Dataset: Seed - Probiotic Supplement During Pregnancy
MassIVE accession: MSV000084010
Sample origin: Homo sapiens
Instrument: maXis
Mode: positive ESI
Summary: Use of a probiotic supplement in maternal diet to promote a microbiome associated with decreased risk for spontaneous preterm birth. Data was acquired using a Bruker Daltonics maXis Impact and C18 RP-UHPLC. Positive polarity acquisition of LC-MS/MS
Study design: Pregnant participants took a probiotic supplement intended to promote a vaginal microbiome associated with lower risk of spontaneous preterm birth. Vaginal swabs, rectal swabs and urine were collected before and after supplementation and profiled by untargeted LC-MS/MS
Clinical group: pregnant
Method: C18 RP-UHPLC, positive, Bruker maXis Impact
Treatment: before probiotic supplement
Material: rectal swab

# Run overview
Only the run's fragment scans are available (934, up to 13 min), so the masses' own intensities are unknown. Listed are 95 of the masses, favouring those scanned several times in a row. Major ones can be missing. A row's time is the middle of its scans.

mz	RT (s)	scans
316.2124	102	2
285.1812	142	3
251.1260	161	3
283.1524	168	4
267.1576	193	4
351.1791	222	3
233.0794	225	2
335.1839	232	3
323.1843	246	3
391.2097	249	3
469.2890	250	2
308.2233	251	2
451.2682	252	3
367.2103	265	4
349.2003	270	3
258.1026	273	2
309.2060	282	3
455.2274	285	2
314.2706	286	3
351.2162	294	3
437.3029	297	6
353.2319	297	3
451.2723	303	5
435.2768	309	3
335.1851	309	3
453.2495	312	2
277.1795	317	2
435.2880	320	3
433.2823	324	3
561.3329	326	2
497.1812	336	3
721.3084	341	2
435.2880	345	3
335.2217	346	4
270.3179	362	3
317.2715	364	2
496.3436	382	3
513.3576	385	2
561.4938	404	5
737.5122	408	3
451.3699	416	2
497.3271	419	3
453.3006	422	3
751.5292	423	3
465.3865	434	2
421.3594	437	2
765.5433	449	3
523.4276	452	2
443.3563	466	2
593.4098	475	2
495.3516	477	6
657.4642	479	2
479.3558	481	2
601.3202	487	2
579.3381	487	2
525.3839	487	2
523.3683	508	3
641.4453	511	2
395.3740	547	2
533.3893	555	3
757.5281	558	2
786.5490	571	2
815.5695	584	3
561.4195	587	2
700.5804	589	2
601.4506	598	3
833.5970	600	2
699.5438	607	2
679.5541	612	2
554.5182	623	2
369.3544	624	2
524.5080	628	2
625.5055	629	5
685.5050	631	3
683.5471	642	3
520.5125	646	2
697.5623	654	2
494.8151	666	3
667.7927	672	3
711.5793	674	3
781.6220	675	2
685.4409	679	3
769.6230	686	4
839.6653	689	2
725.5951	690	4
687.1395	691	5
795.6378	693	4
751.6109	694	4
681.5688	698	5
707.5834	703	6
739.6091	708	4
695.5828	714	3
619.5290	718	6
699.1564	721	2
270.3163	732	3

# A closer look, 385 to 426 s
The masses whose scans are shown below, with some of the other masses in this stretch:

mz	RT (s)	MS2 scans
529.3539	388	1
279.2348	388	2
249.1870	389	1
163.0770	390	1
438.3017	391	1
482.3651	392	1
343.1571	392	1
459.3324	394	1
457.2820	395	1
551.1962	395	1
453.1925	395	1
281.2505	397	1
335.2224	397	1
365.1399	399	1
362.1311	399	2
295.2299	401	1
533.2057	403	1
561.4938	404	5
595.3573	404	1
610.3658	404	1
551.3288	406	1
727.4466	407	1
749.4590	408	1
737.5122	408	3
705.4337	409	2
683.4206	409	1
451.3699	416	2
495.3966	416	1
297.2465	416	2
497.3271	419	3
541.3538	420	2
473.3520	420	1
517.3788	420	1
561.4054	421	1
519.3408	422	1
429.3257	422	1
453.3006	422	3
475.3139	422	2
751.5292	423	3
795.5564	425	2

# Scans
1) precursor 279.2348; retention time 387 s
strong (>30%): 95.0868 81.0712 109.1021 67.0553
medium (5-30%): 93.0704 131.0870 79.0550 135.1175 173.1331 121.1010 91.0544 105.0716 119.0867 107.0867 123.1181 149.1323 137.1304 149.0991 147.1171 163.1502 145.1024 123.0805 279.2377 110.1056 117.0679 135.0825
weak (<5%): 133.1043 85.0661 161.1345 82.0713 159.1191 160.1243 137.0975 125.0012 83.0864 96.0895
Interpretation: Probably FA 18:3, C18H30O2, as [M+H]+. Confidence 0.81.
Peaks: 163.1502 C12H19+ | 161.1345 C12H17+ | 149.1323 C11H17+ | 147.1171 C11H15+ | 145.1024 C11H13+ | 135.1175 C10H15+ | 135.0825 C9H11O+ | 131.0870 C10H11+ | 123.1181 C9H15+ | 123.0805 C8H11O+ | 121.1010 C9H13+ | 119.0867 C9H11+ | 109.1021 C8H13+ | 107.0867 C8H11+ | 105.0716 C8H9+ | 95.0868 C7H11+ | 93.0704 C7H9+ | 91.0544 C7H7+ | 85.0661 C5H9O+ | 81.0712 C6H9+ | 79.0550 C6H7+ | 67.0553 C5H7+

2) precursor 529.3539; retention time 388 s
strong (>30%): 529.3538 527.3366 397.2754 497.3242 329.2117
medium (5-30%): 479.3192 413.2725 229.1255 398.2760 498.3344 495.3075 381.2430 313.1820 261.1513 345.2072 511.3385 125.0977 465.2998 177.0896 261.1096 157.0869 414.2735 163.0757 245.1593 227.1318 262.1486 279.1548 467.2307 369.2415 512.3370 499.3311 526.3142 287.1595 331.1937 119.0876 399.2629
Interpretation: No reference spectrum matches. Ranked ion formulas (unconfirmed): C30H50NaO6+ 0.10. Precursor loses CH4O to 497.3242.

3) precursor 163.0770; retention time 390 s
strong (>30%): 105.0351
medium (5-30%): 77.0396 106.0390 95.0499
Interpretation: Composition C10H11O2+; not identified further. Confidence 1.00.
Ranked candidates: 21% Allyl benzoate, C=CCOC(=O)c1ccccc1 as [M+H]+ | 11% Benzoylacetone, CC(=O)CC(=O)c1ccccc1 as [M+H]+ | 6% 3-hydroxypropyl benzoate, O=C(OCCCO)c1ccccc1 as [M+H-H2O]+ | 62% something else
Peaks: 105.0351 C7H5O+ (C3H6O lost) | 95.0499 C6H7O+ (C4H4O lost) | 77.0396 C6H5+ (C4H6O2 lost)

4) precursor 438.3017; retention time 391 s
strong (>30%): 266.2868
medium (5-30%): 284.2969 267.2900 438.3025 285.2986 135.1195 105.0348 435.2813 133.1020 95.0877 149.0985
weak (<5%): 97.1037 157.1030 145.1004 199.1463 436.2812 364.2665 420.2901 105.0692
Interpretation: C21H45NO6P+; most likely C21H44NO6P as [M+H]+. No structure assigned. Confidence 0.93.
Peaks: 438.3025 C21H45NO6P+ precursor | 284.2969 C18H38NO+ | 266.2868 C18H36N+ | 157.1030 C12H13+ | 149.0985 C10H13O+ | 135.1195 C10H15+ | 133.1020 C10H13+ | 105.0348 C7H5O+ | 95.0877 C7H11+

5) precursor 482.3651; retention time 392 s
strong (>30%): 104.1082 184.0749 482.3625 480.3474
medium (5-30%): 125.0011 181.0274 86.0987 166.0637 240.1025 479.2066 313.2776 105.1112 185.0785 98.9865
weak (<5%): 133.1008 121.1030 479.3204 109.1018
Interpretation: Level 3: C24H52NO6P | [M+H]+ | LPC O-16:0 or isomer.
Peaks: 482.3625 C24H53NO6P+ precursor | 184.0749 C5H15NO4P+ | 166.0637 C5H13NO3P+ | 125.0011 C2H6O4P+ | 104.1082 C5H14NO+ | 98.9865 H4O4P+ | 86.0987 C5H12N+

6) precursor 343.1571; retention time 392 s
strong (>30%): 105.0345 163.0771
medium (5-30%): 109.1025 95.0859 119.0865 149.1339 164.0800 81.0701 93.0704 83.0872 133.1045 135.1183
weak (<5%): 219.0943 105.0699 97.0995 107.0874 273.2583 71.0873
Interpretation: Composition C20H23O5+; not identified further. Confidence 0.99. Class: Benzene and substituted derivatives.
Peaks: 163.0771 C10H11O2+ | 149.1339 C11H17+ | 135.1183 C10H15+ | 119.0865 C9H11+ | 109.1025 C8H13+ | 107.0874 C8H11+ | 105.0699 C8H9+ | 105.0345 C7H5O+ | 95.0859 C7H11+ | 93.0704 C7H9+ | 83.0872 C6H11+ | 81.0701 C6H9+ | 71.0873 C5H11+

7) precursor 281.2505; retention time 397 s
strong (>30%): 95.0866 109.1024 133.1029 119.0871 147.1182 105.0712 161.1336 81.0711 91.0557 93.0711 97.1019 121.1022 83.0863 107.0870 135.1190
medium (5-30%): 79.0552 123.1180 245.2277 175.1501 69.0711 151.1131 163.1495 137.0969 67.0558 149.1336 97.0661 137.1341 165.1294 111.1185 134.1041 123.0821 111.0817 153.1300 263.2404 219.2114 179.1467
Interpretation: Composition C18H33O2+; not identified further. Confidence 1.00. Class: Fatty Acyls.
Peaks: 263.2404 C18H31O+ (H2O lost) | 245.2277 C18H29+ (2 H2O lost) | 219.2114 C16H27+ (C2H6O2 lost) | 165.1294 C11H17O+ | 163.1495 C12H19+ | 153.1300 C10H17O+ | 151.1131 C10H15O+ | 149.1336 C11H17+ | 147.1182 C11H15+ | 137.1341 C10H17+ | 137.0969 C9H13O+ | 135.1190 C10H15+ | 133.1029 C10H13+ | 123.1180 C9H15+ | 123.0821 C8H11O+ | 121.1022 C9H13+ | 119.0871 C9H11+ | 111.1185 C8H15+ | 111.0817 C7H11O+ | 109.1024 C8H13+ | 107.0870 C8H11+ | 105.0712 C8H9+ | 97.1019 C7H13+ | 97.0661 C6H9O+ | 95.0866 C7H11+ | 93.0711 C7H9+ | 91.0557 C7H7+ | 83.0863 C6H11+ | 81.0711 C6H9+ | 79.0552 C6H7+ | 69.0711 C5H9+ | 67.0558 C5H7+

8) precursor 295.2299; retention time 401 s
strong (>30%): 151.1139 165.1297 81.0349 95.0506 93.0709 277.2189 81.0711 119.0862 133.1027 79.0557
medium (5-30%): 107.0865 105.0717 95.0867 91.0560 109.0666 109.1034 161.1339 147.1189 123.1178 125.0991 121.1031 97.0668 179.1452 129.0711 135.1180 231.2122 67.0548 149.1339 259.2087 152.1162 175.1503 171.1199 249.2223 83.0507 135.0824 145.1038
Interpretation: Level 3: related to the [M+H]+ ion of 8-[3-oxo-2-[(E)-pent-2-enyl]cyclopenten-1-yl]octanoic acid, CCC=CCC1=C(CCCCCCCC(=O)O)CCC1=O, with +H2 (+2.0157 Da). That gives C18H30O3 ([M+H]+). The formula is firmer than the structure.
Peaks: 277.2189 C18H29O2+ (H2O lost) | 259.2087 C18H27O+ (2 H2O lost) | 249.2223 C17H29O+ (CH2O2 lost) | 179.1452 C12H19O+ | 175.1503 C13H19+ | 165.1297 C11H17O+ | 161.1339 C12H17+ | 151.1139 C10H15O+ | 149.1339 C11H17+ | 147.1189 C11H15+ | 145.1038 C11H13+ | 135.1180 C10H15+ | 135.0824 C9H11O+ | 133.1027 C10H13+ | 129.0711 C10H9+ | 123.1178 C9H15+ | 121.1031 C9H13+ | 119.0862 C9H11+ | 109.1034 C8H13+ | 109.0666 C7H9O+ | 107.0865 C8H11+ | 105.0717 C8H9+ | 97.0668 C6H9O+ | 95.0867 C7H11+ | 95.0506 C6H7O+ | 93.0709 C7H9+ | 91.0560 C7H7+ | 81.0711 C6H9+ | 79.0557 C6H7+

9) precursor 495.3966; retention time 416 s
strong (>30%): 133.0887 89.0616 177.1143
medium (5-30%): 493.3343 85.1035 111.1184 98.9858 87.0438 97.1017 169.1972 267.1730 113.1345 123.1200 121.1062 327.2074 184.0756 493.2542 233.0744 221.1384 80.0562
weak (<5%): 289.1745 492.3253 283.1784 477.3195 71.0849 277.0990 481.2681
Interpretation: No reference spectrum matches. Formula: undetermined. Small ions: 169.1972 C12H25+, 113.1345 C8H17+, 111.1184 C8H15+, 97.1017 C7H13+, 89.0616 C4H9O2+, 87.0438 C4H7O2+, 85.1035 C6H13+. Possible markers: 89.0616 (polyethylene glycol unit).

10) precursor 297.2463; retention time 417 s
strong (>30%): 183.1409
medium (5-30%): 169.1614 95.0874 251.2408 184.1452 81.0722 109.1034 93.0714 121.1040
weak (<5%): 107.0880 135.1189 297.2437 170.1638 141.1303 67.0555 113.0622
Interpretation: C18H33O3+; most likely C18H32O3 as [M+H]+. No structure assigned. Confidence 0.87.
Peaks: 297.2437 C18H33O3+ precursor | 251.2408 C17H31O+ (CH2O2 lost) | 183.1409 C11H19O2+ | 169.1614 C11H21O+ | 109.1034 C8H13+ | 107.0880 C8H11+ | 95.0874 C7H11+ | 93.0714 C7H9+ | 81.0722 C6H9+

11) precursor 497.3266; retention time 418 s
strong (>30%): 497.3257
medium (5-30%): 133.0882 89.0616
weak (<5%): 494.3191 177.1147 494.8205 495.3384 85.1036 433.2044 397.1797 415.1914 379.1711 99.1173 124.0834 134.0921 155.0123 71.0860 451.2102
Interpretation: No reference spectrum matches. Formula: undetermined. Small ions: 99.1173 C7H15+, 89.0616 C4H9O2+, 71.0860 C5H11+. Possible markers: 89.0616 (polyethylene glycol unit).

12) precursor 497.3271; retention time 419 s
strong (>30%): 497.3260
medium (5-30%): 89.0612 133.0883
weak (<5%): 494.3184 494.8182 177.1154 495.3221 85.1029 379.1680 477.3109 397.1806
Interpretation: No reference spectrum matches. Formula: undetermined. Small ions: 89.0612 C4H9O2+, 85.1029 C6H13+. Possible markers: 89.0612 (polyethylene glycol unit).

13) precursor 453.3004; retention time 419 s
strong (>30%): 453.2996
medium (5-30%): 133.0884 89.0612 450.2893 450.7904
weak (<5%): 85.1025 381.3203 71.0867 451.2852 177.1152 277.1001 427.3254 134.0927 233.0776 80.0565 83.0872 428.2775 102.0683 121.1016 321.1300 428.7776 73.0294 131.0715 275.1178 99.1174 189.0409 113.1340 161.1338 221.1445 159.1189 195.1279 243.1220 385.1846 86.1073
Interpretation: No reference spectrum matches. Formula: undetermined. Small ions: 113.1340 C8H17+, 99.1174 C7H15+, 89.0612 C4H9O2+, 85.1025 C6H13+, 83.0872 C6H11+, 73.0294 C3H5O2+, 71.0867 C5H11+. Possible markers: 89.0612 (polyethylene glycol unit).

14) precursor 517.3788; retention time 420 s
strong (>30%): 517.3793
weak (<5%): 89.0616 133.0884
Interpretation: [M+Na]+ of C26H54O8; a weak lead is Dodecylheptaglycol, CCCCCCCCCCCCOCCOCCOCCOCCOCCOCCOCCO or something close to it. This scan alone may not settle the call. Confidence 0.57.
Peaks: 517.3793 C26H54NaO8+ precursor | 133.0884 C6H13O3+ | 89.0616 C4H9O2+

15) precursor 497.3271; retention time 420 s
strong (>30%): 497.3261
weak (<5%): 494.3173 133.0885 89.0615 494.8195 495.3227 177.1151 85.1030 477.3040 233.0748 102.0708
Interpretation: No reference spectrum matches. Formula: undetermined. Small ions: 89.0615 C4H9O2+, 85.1030 C6H13+. Possible markers: 89.0615 (polyethylene glycol unit).

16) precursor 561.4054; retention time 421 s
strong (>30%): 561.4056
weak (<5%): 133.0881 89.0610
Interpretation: Likely Octaethylene glycol monododecyl ether, CCCCCCCCCCCCOCCOCCOCCOCCOCCOCCOCCOCCO or a close isomer (C28H58O9, [M+Na]+). This scan alone may not settle the call. Confidence 0.71.
Peaks: 561.4056 C28H58NaO9+ precursor | 133.0881 C6H13O3+ | 89.0610 C4H9O2+

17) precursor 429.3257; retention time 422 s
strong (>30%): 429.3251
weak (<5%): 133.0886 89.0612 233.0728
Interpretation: Tentative composition C24H45O6+. Confidence 0.53.

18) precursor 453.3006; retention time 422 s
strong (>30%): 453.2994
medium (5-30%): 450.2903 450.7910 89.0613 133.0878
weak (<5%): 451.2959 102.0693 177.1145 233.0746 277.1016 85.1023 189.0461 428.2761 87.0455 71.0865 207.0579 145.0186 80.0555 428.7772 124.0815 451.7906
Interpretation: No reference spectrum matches. Formula: undetermined. Small ions: 89.0613 C4H9O2+, 87.0455 C4H7O2+, 85.1023 C6H13+, 71.0865 C5H11+. Possible markers: 89.0613 (polyethylene glycol unit).

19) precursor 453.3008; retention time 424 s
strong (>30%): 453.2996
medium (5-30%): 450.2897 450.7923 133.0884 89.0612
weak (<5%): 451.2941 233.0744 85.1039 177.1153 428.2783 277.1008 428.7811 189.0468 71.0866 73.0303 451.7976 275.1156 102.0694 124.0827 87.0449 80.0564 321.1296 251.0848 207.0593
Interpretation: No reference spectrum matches. Formula: undetermined. Small ions: 89.0612 C4H9O2+, 87.0449 C4H7O2+, 73.0303 C3H5O2+, 71.0866 C5H11+. Possible markers: 89.0612 (polyethylene glycol unit).

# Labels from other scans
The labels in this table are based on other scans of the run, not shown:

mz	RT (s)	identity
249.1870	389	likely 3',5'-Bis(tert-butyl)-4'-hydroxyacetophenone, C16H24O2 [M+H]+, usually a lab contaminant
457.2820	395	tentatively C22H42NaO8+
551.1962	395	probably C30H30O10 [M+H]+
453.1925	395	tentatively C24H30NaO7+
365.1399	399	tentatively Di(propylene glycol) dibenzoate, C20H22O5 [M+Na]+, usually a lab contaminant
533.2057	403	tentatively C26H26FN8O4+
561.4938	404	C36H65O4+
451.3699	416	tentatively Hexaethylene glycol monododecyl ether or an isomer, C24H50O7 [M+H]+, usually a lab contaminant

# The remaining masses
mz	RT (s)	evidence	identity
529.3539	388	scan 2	unlabelled
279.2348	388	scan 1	likely FA 18:3, C18H30O2 [M+H]+
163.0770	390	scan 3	C10H11O2+
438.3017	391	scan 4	probably C21H44NO6P [M+H]+
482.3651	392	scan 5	tentatively LPC O-16:0 or an isomer, C24H52NO6P [M+H]+
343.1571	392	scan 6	C20H23O5+
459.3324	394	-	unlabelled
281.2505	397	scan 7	C18H33O2+
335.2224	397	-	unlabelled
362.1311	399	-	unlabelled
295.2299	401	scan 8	probably C18H30O3 [M+H]+
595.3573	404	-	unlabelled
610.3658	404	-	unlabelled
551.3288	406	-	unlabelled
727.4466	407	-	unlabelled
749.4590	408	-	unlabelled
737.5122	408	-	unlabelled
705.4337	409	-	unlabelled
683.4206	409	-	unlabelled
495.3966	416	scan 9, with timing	probably [M+H]+ of the molecule that gives 517.3788 (tentatively Dodecylheptaglycol or an isomer), usually a lab contaminant
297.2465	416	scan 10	probably C18H32O3 [M+H]+
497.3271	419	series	probably a PEG-type polymer or detergent, in a series with steps of C2H4O
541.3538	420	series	probably a PEG-type polymer or detergent, in a series with steps of C2H4O
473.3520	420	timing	probably [M+Na]+ of the molecule that gives 451.3699 (tentatively Hexaethylene glycol monododecyl ether or an isomer), usually a lab contaminant
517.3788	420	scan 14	tentatively Dodecylheptaglycol or an isomer, C26H54O8 [M+Na]+, usually a lab contaminant
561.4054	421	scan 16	likely Octaethylene glycol monododecyl ether or an isomer, C28H58O9 [M+Na]+, usually a lab contaminant
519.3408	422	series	probably a PEG-type polymer or detergent, in a series with steps of C2H4O
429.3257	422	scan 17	tentatively C24H45O6+
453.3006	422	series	probably a PEG-type polymer or detergent, in a series with steps of C2H4O
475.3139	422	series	probably a PEG-type polymer or detergent, in a series with steps of C2H4O
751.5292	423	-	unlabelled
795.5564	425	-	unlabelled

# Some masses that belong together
- At 416 s, 2 masses probably come from one molecule, tentatively Hexaethylene glycol monododecyl ether or an isomer (C24H50O7), usually a lab contaminant: 451.3699 [M+H]+ and 473.3520 [M+Na]+.
- At 420 s, 2 masses probably come from one molecule, tentatively Dodecylheptaglycol or an isomer (C26H54O8), usually a lab contaminant: 517.3788 [M+Na]+ and 495.3966 [M+H]+.